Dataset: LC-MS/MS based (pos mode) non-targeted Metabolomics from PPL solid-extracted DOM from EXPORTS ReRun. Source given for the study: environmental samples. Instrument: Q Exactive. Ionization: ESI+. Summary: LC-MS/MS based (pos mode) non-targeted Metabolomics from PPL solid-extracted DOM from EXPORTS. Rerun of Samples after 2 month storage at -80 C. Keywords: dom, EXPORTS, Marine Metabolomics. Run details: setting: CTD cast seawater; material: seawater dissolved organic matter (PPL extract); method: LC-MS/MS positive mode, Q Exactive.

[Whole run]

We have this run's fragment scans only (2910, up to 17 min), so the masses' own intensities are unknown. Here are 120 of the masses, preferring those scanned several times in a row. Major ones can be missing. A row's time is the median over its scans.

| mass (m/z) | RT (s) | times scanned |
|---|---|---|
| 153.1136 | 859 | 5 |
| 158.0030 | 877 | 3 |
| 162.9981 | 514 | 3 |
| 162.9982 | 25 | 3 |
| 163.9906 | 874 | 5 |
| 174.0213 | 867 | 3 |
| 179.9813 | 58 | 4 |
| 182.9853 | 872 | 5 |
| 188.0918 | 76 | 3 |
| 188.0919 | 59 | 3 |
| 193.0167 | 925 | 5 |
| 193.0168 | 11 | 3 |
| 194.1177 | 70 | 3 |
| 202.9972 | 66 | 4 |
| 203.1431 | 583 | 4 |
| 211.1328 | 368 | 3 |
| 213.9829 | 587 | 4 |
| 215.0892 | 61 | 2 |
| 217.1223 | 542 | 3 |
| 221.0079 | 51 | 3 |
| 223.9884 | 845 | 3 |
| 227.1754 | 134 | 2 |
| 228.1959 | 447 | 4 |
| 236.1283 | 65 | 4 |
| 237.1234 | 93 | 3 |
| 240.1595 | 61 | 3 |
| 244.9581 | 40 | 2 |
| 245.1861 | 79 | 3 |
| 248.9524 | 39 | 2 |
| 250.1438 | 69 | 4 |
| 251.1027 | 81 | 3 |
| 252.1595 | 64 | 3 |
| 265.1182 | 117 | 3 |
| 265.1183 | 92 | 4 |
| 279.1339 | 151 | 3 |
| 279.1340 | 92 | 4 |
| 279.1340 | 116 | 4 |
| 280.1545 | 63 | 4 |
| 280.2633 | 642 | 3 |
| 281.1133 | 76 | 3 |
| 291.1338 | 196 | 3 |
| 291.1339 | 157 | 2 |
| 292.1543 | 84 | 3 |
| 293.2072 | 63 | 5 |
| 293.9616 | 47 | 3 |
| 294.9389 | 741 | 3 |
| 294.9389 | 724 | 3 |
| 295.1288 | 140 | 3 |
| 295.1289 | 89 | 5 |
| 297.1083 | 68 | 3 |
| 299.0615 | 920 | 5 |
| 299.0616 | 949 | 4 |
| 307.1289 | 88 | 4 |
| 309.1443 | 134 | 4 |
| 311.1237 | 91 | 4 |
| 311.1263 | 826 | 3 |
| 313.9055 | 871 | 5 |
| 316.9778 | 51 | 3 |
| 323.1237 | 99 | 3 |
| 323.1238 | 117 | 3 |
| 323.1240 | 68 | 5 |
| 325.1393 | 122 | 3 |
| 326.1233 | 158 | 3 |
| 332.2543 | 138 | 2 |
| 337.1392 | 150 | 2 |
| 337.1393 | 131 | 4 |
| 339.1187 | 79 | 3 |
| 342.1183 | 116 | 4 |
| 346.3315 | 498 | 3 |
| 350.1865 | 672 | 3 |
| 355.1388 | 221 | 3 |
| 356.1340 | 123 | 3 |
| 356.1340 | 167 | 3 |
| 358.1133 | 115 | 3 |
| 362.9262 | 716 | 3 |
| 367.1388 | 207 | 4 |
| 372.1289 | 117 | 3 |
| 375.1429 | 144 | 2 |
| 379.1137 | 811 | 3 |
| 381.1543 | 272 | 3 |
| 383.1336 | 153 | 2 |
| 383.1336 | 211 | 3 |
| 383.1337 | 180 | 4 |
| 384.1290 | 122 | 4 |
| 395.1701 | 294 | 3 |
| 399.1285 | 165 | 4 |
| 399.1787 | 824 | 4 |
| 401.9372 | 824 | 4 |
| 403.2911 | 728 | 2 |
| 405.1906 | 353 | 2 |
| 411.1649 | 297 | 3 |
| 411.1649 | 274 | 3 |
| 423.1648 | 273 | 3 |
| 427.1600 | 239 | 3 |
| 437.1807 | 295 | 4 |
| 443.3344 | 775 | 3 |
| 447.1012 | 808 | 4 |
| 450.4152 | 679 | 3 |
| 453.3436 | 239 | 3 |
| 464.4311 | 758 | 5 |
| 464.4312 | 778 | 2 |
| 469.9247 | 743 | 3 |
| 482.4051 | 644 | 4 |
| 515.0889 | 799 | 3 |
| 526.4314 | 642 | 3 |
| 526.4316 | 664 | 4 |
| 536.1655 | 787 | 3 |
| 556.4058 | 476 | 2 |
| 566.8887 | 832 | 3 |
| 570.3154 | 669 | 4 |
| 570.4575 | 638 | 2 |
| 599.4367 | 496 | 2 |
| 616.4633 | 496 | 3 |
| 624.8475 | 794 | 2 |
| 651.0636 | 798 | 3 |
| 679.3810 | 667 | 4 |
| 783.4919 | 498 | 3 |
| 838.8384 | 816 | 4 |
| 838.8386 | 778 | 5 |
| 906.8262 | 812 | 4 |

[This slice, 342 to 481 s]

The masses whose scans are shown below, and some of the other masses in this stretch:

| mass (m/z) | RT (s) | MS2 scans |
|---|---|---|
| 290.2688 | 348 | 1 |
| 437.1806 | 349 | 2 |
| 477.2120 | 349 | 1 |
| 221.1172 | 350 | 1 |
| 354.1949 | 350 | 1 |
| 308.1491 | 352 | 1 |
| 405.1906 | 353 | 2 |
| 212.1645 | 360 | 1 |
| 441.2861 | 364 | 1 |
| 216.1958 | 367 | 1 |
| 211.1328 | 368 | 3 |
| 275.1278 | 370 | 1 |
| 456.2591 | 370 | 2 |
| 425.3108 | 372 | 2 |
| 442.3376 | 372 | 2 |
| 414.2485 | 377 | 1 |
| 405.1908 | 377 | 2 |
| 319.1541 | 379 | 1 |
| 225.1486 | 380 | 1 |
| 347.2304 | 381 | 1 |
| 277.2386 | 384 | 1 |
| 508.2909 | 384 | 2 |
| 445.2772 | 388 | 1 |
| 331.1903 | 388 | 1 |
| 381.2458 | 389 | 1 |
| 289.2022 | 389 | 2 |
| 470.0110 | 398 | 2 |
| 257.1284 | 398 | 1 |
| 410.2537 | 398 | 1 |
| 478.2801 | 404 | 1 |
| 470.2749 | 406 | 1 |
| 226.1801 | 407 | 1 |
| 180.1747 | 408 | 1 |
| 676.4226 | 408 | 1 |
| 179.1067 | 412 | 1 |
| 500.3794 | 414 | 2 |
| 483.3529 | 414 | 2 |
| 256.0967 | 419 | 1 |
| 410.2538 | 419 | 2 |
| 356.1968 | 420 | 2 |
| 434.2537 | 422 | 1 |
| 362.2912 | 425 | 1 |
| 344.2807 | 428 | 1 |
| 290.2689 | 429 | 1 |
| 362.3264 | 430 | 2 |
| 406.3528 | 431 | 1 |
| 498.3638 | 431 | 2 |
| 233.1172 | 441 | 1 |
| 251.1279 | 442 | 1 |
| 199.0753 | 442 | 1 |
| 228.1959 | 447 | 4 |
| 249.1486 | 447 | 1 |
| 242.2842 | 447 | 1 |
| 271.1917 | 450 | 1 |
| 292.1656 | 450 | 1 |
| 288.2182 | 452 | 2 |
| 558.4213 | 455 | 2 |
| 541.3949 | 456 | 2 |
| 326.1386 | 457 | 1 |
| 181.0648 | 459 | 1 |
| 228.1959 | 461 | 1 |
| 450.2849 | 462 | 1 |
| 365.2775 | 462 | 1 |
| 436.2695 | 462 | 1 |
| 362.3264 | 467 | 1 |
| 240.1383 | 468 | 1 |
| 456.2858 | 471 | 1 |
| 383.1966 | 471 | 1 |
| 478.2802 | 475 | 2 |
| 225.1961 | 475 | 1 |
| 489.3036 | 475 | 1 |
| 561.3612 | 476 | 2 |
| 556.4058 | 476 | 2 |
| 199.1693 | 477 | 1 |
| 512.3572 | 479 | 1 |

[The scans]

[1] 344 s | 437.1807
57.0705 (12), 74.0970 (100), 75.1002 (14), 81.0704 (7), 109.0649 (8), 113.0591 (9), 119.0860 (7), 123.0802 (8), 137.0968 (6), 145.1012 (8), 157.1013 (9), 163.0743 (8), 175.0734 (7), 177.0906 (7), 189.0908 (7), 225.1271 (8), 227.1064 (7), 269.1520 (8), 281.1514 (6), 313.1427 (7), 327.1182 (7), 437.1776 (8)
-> Best ion formula, uncertain: C22H29O9+. This scan alone may not settle the call. Much of the strong signal is not assigned to this ion.

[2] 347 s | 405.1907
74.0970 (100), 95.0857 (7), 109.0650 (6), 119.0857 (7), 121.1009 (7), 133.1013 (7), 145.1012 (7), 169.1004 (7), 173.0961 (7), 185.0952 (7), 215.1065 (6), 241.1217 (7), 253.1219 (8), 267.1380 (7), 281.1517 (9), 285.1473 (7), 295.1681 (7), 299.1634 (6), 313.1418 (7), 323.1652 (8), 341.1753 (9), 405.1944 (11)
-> Ion C22H29O7+, likely [M+H]+ of C22H28O7; structure open. Much of the strong signal is not assigned to this ion.

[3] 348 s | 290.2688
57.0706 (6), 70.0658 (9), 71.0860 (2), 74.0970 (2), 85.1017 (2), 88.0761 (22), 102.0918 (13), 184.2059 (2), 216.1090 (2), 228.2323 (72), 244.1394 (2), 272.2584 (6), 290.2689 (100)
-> Tentatively 2-[decyl-[2-(2-hydroxyethoxy)ethyl]amino]ethanol, CCCCCCCCCCN(CCO)CCOCCO or a related isomer (C16H35NO3, [M+H]+). (p = 0.69). Likely class: Organonitrogen compounds.
Fragment ions:
- 290.2689 precursor
- 272.2584 C16H34NO2+ (H2O lost)
- 228.2323 C14H30NO+ (C2H6O2 lost)
- 102.0918 C5H12NO+
- 88.0761 C4H10NO+
- 70.0658 C4H8N+
- 57.0706 C4H9+

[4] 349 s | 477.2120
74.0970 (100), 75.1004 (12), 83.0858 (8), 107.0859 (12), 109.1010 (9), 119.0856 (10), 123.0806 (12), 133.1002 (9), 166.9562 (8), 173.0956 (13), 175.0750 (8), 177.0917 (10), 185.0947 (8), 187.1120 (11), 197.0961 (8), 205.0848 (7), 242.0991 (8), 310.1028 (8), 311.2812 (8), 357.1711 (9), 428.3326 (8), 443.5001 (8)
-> Best ion formula, uncertain: C25H33O9+. This scan alone may not settle the call.

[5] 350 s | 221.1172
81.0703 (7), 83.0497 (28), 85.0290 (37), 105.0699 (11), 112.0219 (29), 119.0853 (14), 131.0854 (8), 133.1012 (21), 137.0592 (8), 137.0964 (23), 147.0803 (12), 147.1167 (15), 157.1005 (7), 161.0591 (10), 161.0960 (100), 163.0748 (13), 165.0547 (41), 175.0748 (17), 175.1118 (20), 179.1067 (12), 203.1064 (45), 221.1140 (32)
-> Ion C13H17O3+, likely [M+H]+ of C13H16O3; structure open. (p = 0.82).
Fragment ions:
- 203.1064 C13H15O2+ (H2O lost)
- 179.1067 C11H15O2+ (C2H2O lost)
- 175.1118 C12H15O+ (CH2O2 lost)
- 165.0547 C9H9O3+ (C4H8 lost)
- 161.0960 C11H13O+ (C2H4O2 lost)
- 147.1167 C11H15+ (C2H2O3 lost)
- 147.0803 C10H11O+ (C3H6O2 lost)
- 137.0964 C9H13O+ (C4H4O2 lost)
- 137.0592 C8H9O2+ (C5H8O lost)
- 133.1012 C10H13+ (C3H4O3 lost)
- 131.0854 C10H11+ (C3H6O3 lost)
- 119.0853 C9H11+
- 105.0699 C8H9+
- 85.0290 C4H5O2+
- 83.0497 C5H7O+
- 81.0703 C6H9+

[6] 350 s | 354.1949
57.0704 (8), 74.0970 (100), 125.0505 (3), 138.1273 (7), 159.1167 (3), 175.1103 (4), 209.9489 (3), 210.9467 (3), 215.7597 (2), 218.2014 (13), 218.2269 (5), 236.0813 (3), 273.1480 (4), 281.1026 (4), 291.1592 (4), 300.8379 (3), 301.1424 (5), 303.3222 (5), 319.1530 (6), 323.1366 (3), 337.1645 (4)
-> Low-mass fragments fit 74.0970 C4H12N+, 57.0704 C4H9+.

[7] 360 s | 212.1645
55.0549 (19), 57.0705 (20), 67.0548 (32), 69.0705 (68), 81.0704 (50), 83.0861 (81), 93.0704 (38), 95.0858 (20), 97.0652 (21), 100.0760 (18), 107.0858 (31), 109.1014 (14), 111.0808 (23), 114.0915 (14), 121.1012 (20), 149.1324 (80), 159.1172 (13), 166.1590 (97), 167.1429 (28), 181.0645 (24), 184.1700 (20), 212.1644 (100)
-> The ion is C12H22NO2+. (p = 1.00).
Fragment ions:
- 212.1644 precursor
- 184.1700 C11H22NO+ (CO lost)
- 167.1429 C11H19O+ (CH3NO lost)
- 166.1590 C11H20N+ (CH2O2 lost)
- 159.1172 C12H15+ (2 H2O + NH3 lost)
- 149.1324 C11H17+ (CH5NO2 lost)
- 121.1012 C9H13+ (C3H9NO2 lost)
- 114.0915 C6H12NO+ (C6H10O lost)
- 111.0808 C7H11O+
- 109.1014 C8H13+
- 107.0858 C8H11+
- 100.0760 C5H10NO+
- 97.0652 C6H9O+
- 95.0858 C7H11+
- 93.0704 C7H9+
- 83.0861 C6H11+
- 81.0704 C6H9+
- 69.0705 C5H9+
- 67.0548 C5H7+
- 57.0705 C4H9+
- 55.0549 C4H7+
Ranked candidates:
- 16% azacyclotridecane-2,13-dione, O=C1CCCCCCCCCCC(=O)N1 as [M+H]+
- 9% 12-amino-12-oxododecanoic acid, NC(=O)CCCCCCCCCCC(=O)O as [M+H-H2O]+ (in silico)
- 75% other

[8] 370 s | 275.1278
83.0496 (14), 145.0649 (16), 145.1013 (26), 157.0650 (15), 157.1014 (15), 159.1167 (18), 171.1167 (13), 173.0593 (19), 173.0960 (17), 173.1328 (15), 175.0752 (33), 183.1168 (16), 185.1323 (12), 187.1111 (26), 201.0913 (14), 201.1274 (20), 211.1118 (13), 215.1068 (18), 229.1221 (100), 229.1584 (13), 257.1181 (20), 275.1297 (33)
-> The ion is C16H19O4+. (p = 0.99).
Fragment ions:
- 275.1297 precursor
- 257.1181 C16H17O3+ (H2O lost)
- 229.1221 C15H17O2+ (CH2O2 lost)
- 215.1068 C14H15O2+ (C2H4O2 lost)
- 211.1118 C15H15O+ (CH2O2 + H2O lost)
- 201.1274 C14H17O+ (C2H2O3 lost)
- 201.0913 C13H13O2+ (C3H6O2 lost)
- 185.1323 C14H17+ (C2H2O4 lost)
- 183.1168 C14H15+ (C2H4O4 lost)
- 175.0752 C11H11O2+
- 173.1328 C13H17+
- 173.0960 C12H13O+
- 173.0593 C11H9O2+
- 171.1167 C13H15+
- 159.1167 C12H15+
- 157.1014 C12H13+
- 157.0650 C11H9O+
- 145.1013 C11H13+
- 145.0649 C10H9O+
- 83.0496 C5H7O+

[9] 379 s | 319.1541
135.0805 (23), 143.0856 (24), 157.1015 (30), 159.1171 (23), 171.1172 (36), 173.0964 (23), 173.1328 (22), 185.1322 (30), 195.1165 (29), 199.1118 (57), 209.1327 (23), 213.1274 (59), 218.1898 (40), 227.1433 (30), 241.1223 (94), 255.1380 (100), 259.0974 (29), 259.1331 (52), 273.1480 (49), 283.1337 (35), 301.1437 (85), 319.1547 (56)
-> The ion is C18H23O5+. (p = 1.00).
Fragment ions:
- 319.1547 precursor
- 301.1437 C18H21O4+ (H2O lost)
- 283.1337 C18H19O3+ (2 H2O lost)
- 259.1331 C16H19O3+ (C2H4O2 lost)
- 259.0974 C15H15O4+ (C3H8O lost)
- 255.1380 C17H19O2+ (CH2O2 + H2O lost)
- 241.1223 C16H17O2+ (C2H6O3 lost)
- 227.1433 C16H19O+ (C2H4O4 lost)
- 213.1274 C15H17O+
- 209.1327 C16H17+
- 199.1118 C14H15O+
- 195.1165 C15H15+
- 185.1322 C14H17+
- 173.1328 C13H17+
- 173.0964 C12H13O+
- 171.1172 C13H15+
- 159.1171 C12H15+
- 157.1015 C12H13+
- 143.0856 C11H11+
- 135.0805 C9H11O+

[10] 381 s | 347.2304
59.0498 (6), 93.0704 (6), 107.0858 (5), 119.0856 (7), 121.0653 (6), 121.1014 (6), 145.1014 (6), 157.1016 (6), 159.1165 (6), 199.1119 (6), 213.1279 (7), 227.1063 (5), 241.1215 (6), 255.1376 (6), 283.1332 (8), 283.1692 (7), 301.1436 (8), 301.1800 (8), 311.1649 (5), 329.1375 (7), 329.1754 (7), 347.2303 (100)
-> Best ion formula, uncertain: C18H32N2NaO3+. Another ion of the same compound would help confirm this. (p = 0.88).
Fragment ions:
- 347.2303 precursor
- 213.1279 C15H17O+
- 159.1165 C12H15+
- 157.1016 C12H13+
- 145.1014 C11H13+
- 121.1014 C9H13+
- 121.0653 C8H9O+
- 119.0856 C9H11+
- 107.0858 C8H11+
- 93.0704 C7H9+
- 59.0498 C3H7O+

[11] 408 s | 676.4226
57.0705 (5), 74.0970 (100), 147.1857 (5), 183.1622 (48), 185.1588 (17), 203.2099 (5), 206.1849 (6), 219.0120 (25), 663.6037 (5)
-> Low-mass fragments fit 74.0970 C4H12N+, 57.0705 C4H9+.

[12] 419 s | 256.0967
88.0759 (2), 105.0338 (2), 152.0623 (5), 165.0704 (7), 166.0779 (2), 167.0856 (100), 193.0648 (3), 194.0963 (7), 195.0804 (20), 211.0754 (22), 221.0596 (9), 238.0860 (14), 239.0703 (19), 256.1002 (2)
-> The ion is C15H14NO3+. (p = 1.00).
Fragment ions:
- 256.1002 precursor
- 239.0703 C15H11O3+ (NH3 lost)
- 238.0860 C15H12NO2+ (H2O lost)
- 221.0596 C15H9O2+ (H2O + NH3 lost)
- 211.0754 C14H11O2+ (CH3NO lost)
- 195.0804 C14H11O+ (CH3NO2 lost)
- 194.0963 C14H12N+ (CH2O3 lost)
- 167.0856 C13H11+ (C2H3NO3 lost)
- 165.0704 C13H9+ (C2H5NO3 lost)

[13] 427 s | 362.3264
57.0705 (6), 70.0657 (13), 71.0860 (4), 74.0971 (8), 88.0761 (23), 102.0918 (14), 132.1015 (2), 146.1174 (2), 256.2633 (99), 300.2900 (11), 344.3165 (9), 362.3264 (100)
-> Ion C20H44NO4+, likely [M+H]+ of C20H43NO4; structure open. (p = 0.97).
Fragment ions:
- 362.3264 precursor
- 344.3165 C20H42NO3+ (H2O lost)
- 300.2900 C18H38NO2+ (C2H6O2 lost)
- 256.2633 C16H34NO+
- 102.0918 C5H12NO+
- 88.0761 C4H10NO+
- 74.0971 C4H12N+
- 70.0657 C4H8N+
- 57.0705 C4H9+
Ranked candidates for C20H43NO4 [M+H]+:
- 15% CCCCCCCCCCCCN(CCO)CCOCCOCCO (in silico)
- 6% CCCCCCCCCCCCN(CCOCCO)CCOCCO
- 79% other

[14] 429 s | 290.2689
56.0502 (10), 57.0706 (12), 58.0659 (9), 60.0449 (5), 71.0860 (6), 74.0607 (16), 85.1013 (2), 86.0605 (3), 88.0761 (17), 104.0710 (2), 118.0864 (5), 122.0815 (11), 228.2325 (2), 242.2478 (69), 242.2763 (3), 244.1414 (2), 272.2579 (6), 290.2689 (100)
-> Ion C16H36NO3+, likely [M+H]+ of C16H35NO3; structure open. (p = 0.89).
Fragment ions:
- 290.2689 precursor
- 242.2478 C15H32NO+ (CH4O2 lost)
- 122.0815 C4H12NO3+
- 118.0864 C5H12NO2+
- 88.0761 C4H10NO+
- 86.0605 C4H8NO+
- 74.0607 C3H8NO+
- 71.0860 C5H11+
- 60.0449 C2H6NO+
- 58.0659 C3H8N+
- 57.0706 C4H9+
- 56.0502 C3H6N+
Ranked candidates for C16H35NO3 [M+H]+:
- 49% N,N-bis(2-hydroxyethyl)dodecan-1-amine oxide, CCCCCCCCCCCC[N+]([O-])(CCO)CCO
- 51% other

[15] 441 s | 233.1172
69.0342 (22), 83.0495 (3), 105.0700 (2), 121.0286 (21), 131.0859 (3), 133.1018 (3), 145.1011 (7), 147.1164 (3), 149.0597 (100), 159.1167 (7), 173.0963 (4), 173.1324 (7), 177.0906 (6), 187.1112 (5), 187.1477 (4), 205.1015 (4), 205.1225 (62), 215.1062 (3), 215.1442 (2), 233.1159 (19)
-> The ion is C14H17O3+. (p = 1.00). Likely class: Organooxygen compounds.
Fragment ions:
- 233.1159 precursor
- 205.1225 C13H17O2+ (CO lost)
- 177.0906 C11H13O2+ (C3H4O lost)
- 159.1167 C12H15+ (C2H2O3 lost)
- 149.0597 C9H9O2+ (C5H8O lost)
- 145.1011 C11H13+ (C3H4O3 lost)
- 121.0286 C7H5O2+
- 69.0342 C4H5O+

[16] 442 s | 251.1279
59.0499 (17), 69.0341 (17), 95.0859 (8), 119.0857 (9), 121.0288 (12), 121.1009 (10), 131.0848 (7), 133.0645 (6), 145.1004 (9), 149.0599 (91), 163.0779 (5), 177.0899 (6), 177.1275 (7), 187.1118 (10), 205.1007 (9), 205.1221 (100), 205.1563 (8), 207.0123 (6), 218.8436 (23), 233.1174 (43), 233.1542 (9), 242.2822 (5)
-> Ion C14H19O4+, likely [M+H]+ of C14H18O4; structure open. (p = 0.94).
Fragment ions:
- 233.1174 C14H17O3+ (H2O lost)
- 205.1221 C13H17O2+ (CH2O2 lost)
- 187.1118 C13H15O+ (CH2O2 + H2O lost)
- 177.1275 C12H17O+ (C2H2O3 lost)
- 149.0599 C9H9O2+
- 133.0645 C9H9O+
- 121.1009 C9H13+
- 121.0288 C7H5O2+
- 119.0857 C9H11+
- 95.0859 C7H11+
- 69.0341 C4H5O+
- 59.0499 C3H7O+
Ranked candidates for C14H18O4 [M+H]+:
- 22% 5-(4-ethoxyphenyl)-3-methyl-5-oxopentanoic acid, CCOc1ccc(C(=O)CC(C)CC(=O)O)cc1
- 17% 6-(4-ethoxyphenyl)-6-oxohexanoic acid, CCOc1ccc(C(=O)CCCCC(=O)O)cc1
- 61% other

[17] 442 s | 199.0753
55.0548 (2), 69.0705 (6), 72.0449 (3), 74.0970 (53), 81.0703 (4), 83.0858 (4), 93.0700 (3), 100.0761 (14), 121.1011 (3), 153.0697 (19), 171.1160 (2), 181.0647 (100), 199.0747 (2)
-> Ion C13H11O2+, likely [M+H]+ of C13H10O2; structure open. (p = 0.99).
Fragment ions:
- 199.0747 precursor
- 181.0647 C13H9O+ (H2O lost)
- 153.0697 C12H9+ (CH2O2 lost)
Ranked candidates for C13H10O2 [M+H]+:
- 5% Xanthydrol, OC1c2ccccc2Oc2ccccc21
- 4% 4-phenylbenzoic-acid, O=C(O)c1ccc(-c2ccccc2)cc1
- 3% 2-phenylbenzoic acid, O=C(O)c1ccccc1-c1ccccc1
- 88% other

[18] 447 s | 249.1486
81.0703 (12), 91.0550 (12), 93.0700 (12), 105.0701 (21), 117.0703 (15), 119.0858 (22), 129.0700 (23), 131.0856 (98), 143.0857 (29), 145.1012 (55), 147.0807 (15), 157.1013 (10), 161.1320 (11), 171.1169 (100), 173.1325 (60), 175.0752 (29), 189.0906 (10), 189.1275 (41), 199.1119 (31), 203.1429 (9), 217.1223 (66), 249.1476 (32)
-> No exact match. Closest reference: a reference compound, COC(=O)C1=CC(O)C23OOC1CC2(C)CCC3C(C)C ([M+H-2H2O]+ 261.1485), shifted by -12.0000 (-C). Ion formula C15H21O3+. Treat the relationship as a lead only.
Fragment ions:
- 249.1476 precursor
- 217.1223 C14H17O2+ (CH4O lost)
- 199.1119 C14H15O+
- 189.1275 C13H17O+ (C2H4O2 lost)
- 175.0752 C11H11O2+ (C4H10O lost)
- 173.1325 C13H17+ (C2H4O3 lost)
- 171.1169 C13H15+ (C2H6O3 lost)
- 161.1320 C12H17+ (C3H4O3 lost)
- 157.1013 C12H13+ (C3H8O3 lost)
- 147.0807 C10H11O+
- 145.1012 C11H13+
- 143.0857 C11H11+
- 131.0856 C10H11+
- 119.0858 C9H11+
- 117.0703 C9H9+
- 105.0701 C8H9+
- 93.0700 C7H9+
- 91.0550 C7H7+
- 81.0703 C6H9+

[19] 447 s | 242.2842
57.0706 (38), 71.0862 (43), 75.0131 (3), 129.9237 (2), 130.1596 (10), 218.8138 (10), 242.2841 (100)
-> The ion is C16H36N+. (p = 1.00).
Fragment ions:
- 242.2841 precursor
- 130.1596 C8H20N+
- 71.0862 C5H11+
- 57.0706 C4H9+

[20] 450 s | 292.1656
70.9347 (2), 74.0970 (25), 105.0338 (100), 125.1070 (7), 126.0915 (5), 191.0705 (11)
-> Best ion formula, uncertain: C15H22N3O3+. (p = 0.56).
Fragment ions:
- 191.0705 C11H11O3+
- 126.0915 C7H12NO+
- 125.1070 C7H13N2+
- 105.0338 C7H5O+
- 74.0970 C4H12N+

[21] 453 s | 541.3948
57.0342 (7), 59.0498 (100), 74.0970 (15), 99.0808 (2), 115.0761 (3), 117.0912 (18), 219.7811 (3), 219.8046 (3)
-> [M+H]+ of PPG (9) (C27H56O10); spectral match. CC(O)COC(C)COC(C)COC(C)COC(C)COC(C)COC(C)COC(C)COC(C)CO.
Fragment ions:
- 117.0912 C6H13O2+
- 115.0761 C6H11O2+
- 99.0808 C6H11O+
- 59.0498 C3H7O+
- 57.0342 C3H5O+

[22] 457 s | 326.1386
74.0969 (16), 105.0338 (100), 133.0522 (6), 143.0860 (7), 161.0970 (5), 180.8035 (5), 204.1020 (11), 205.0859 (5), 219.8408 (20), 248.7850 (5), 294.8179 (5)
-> Best ion formula, uncertain: C19H20NO4+. (p = 0.77).
Fragment ions:
- 205.0859 C12H13O3+
- 204.1020 C12H14NO2+
- 161.0970 C11H13O+
- 143.0860 C11H11+
- 105.0338 C7H5O+
- 74.0969 C4H12N+

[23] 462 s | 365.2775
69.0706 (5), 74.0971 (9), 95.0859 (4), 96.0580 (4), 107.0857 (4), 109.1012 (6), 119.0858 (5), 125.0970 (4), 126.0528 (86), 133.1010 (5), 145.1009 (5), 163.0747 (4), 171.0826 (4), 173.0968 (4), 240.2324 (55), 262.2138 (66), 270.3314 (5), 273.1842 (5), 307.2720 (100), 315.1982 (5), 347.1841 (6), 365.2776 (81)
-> Lauramidopropyl betaine, CCCCCCCCCCCC(=O)NCCC[N+](C)(C)CC(=O)[O-] or a close isomer (C19H38N2O3, [M+Na]+). (p = 0.91).
Fragment ions:
- 365.2776 precursor
- 307.2720 C17H36N2NaO+ (C2H2O2 lost)
- 240.2324 C15H30NO+
- 145.1009 C11H13+
- 133.1010 C10H13+
- 126.0528 C4H9NNaO2+
- 125.0970 C8H13O+
- 119.0858 C9H11+
- 109.1012 C8H13+
- 95.0859 C7H11+
- 74.0971 C4H12N+
- 69.0706 C5H9+

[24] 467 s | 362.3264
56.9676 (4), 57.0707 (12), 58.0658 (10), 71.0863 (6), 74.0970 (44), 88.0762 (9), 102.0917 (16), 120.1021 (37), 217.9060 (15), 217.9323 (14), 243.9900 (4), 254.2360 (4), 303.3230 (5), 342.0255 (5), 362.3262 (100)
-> Ion C20H44NO4+, likely [M]+ of C20H44NO4; structure open. (p = 0.91).
Fragment ions:
- 362.3262 precursor
- 120.1021 C5H14NO2+
- 102.0917 C5H12NO+
- 88.0762 C4H10NO+
- 74.0970 C4H12N+
- 71.0863 C5H11+
- 58.0658 C3H8N+
- 57.0707 C4H9+
Ranked candidates for C20H44NO4 [M]+:
- 51% CCCCCCCCCCCCOCC(O)C[N+](C)(CCO)CCO
- 49% other

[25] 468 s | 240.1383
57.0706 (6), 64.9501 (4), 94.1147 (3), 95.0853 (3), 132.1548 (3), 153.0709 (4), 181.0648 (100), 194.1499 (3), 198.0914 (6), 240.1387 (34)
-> The ion is C16H18NO+. (p = 0.99).
Fragment ions:
- 240.1387 precursor
- 198.0914 C13H12NO+ (C3H6 lost)
- 181.0648 C13H9O+ (C3H9N lost)
- 153.0709 C12H9+ (C4H9NO lost)
- 57.0706 C4H9+

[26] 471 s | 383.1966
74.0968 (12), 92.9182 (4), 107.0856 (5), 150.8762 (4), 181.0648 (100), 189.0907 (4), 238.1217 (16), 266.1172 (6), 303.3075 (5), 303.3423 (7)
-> Ion C22H27N2O4+, likely [M+H]+ of C22H26N2O4; structure open. (p = 0.95).
Fragment ions:
- 189.0907 C12H13O2+
- 181.0648 C13H9O+
- 107.0856 C8H11+
- 74.0968 C4H12N+

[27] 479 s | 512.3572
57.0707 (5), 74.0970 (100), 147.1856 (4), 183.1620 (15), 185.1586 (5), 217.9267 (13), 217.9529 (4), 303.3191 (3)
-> Low-mass fragments fit 74.0970 C4H12N+. Tentative formulas, best first: C28H50NO7+ 0.09.

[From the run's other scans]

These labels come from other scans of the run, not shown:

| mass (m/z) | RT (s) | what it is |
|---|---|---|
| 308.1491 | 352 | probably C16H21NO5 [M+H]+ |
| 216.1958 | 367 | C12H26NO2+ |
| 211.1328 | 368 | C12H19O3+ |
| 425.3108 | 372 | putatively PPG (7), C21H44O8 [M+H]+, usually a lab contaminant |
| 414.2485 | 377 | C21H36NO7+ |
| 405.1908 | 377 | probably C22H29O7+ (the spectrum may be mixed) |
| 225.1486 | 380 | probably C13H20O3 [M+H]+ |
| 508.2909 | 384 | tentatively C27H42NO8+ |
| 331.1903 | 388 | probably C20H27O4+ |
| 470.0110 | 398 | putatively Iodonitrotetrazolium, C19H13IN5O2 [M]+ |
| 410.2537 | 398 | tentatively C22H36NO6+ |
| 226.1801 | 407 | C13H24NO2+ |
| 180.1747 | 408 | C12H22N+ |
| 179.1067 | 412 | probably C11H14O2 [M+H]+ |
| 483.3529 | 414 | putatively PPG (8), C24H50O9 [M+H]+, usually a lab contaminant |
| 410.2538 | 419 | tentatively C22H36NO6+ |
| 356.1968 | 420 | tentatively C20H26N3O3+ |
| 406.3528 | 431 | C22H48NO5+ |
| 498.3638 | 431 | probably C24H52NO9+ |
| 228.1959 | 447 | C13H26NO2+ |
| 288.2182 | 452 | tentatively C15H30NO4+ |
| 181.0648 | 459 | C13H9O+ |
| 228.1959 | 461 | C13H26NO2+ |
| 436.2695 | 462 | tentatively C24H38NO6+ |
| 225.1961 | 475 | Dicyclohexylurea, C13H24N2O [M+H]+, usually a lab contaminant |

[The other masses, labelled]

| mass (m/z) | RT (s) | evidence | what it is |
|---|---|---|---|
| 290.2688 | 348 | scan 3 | tentatively 2-[decyl-[2-(2-hydroxyethoxy)ethyl]amino]ethanol or an isomer, C16H35NO3 [M+H]+, usually a lab contaminant |
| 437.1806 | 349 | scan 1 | tentatively C22H29O9+ (the spectrum may be mixed) |
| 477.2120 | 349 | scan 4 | tentatively C25H33O9+ |
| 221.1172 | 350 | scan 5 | probably C13H16O3 [M+H]+ |
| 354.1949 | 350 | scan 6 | no label |
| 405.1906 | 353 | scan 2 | probably C22H28O7 [M+H]+ (the spectrum may be mixed) |
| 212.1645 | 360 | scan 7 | C12H22NO2+ |
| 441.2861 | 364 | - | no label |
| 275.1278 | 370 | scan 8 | C16H19O4+ |
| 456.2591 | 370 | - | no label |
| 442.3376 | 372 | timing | probably [M+NH4]+ of the molecule that gives 425.3108 (putatively PPG (7)), usually a lab contaminant |
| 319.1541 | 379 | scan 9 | C18H23O5+ |
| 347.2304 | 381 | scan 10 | tentatively C18H32N2NaO3+ |
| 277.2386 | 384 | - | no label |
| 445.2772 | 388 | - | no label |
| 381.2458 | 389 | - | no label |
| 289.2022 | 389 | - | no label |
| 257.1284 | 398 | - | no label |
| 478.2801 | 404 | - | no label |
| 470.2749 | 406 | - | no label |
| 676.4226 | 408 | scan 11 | no label |
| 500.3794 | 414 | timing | probably [M+NH4]+ of the molecule that gives 483.3529 (putatively PPG (8)), usually a lab contaminant |
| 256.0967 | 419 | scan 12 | C15H14NO3+ |
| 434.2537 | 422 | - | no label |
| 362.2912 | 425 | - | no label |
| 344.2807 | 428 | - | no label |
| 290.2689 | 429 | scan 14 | probably C16H35NO3 [M+H]+ |
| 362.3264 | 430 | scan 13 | probably C20H43NO4 [M+H]+ |
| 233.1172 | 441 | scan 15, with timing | probably [M+H-H2O]+ of the molecule that gives 251.1279 (C14H18O4) |
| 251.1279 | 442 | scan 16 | probably C14H18O4 [M+H]+ |
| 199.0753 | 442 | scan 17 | probably C13H10O2 [M+H]+ |
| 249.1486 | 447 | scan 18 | C15H21O3+ |
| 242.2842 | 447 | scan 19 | C16H36N+ |
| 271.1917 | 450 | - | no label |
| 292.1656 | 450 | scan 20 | tentatively C15H22N3O3+ |
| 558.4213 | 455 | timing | probably [M+NH4]+ of the molecule that gives 541.3949 (putatively PPG (9)), usually a lab contaminant |
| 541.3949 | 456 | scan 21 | putatively PPG (9), C27H56O10 [M+H]+, usually a lab contaminant |
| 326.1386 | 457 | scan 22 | tentatively C19H20NO4+ |
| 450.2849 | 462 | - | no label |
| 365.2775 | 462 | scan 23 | Lauramidopropyl betaine or an isomer, C19H38N2O3 [M+Na]+, usually a lab contaminant |
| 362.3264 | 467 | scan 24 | probably C20H44NO4 [M]+ |
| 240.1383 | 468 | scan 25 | C16H18NO+ |
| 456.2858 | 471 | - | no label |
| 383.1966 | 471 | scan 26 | probably C22H26N2O4 [M+H]+ |
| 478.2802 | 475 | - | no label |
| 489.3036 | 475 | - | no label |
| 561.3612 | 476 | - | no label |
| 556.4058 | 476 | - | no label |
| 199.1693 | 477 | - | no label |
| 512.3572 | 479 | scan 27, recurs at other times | no label (perhaps background, or a peak's tail) |

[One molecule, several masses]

- At 372 s, 2 masses probably come from one molecule, putatively PPG (7) (C21H44O8), usually a lab contaminant: 425.3108 [M+H]+ and 442.3376 [M+NH4]+.
- At 414 s, 2 masses probably come from one molecule, putatively PPG (8) (C24H50O9), usually a lab contaminant: 483.3529 [M+H]+ and 500.3794 [M+NH4]+.
- At 442 s, 2 masses probably come from one molecule, C14H18O4: 251.1279 [M+H]+ and 233.1172 [M+H-H2O]+.
- At 456 s, 2 masses probably come from one molecule, putatively PPG (9) (C27H56O10), usually a lab contaminant: 541.3949 [M+H]+ and 558.4213 [M+NH4]+.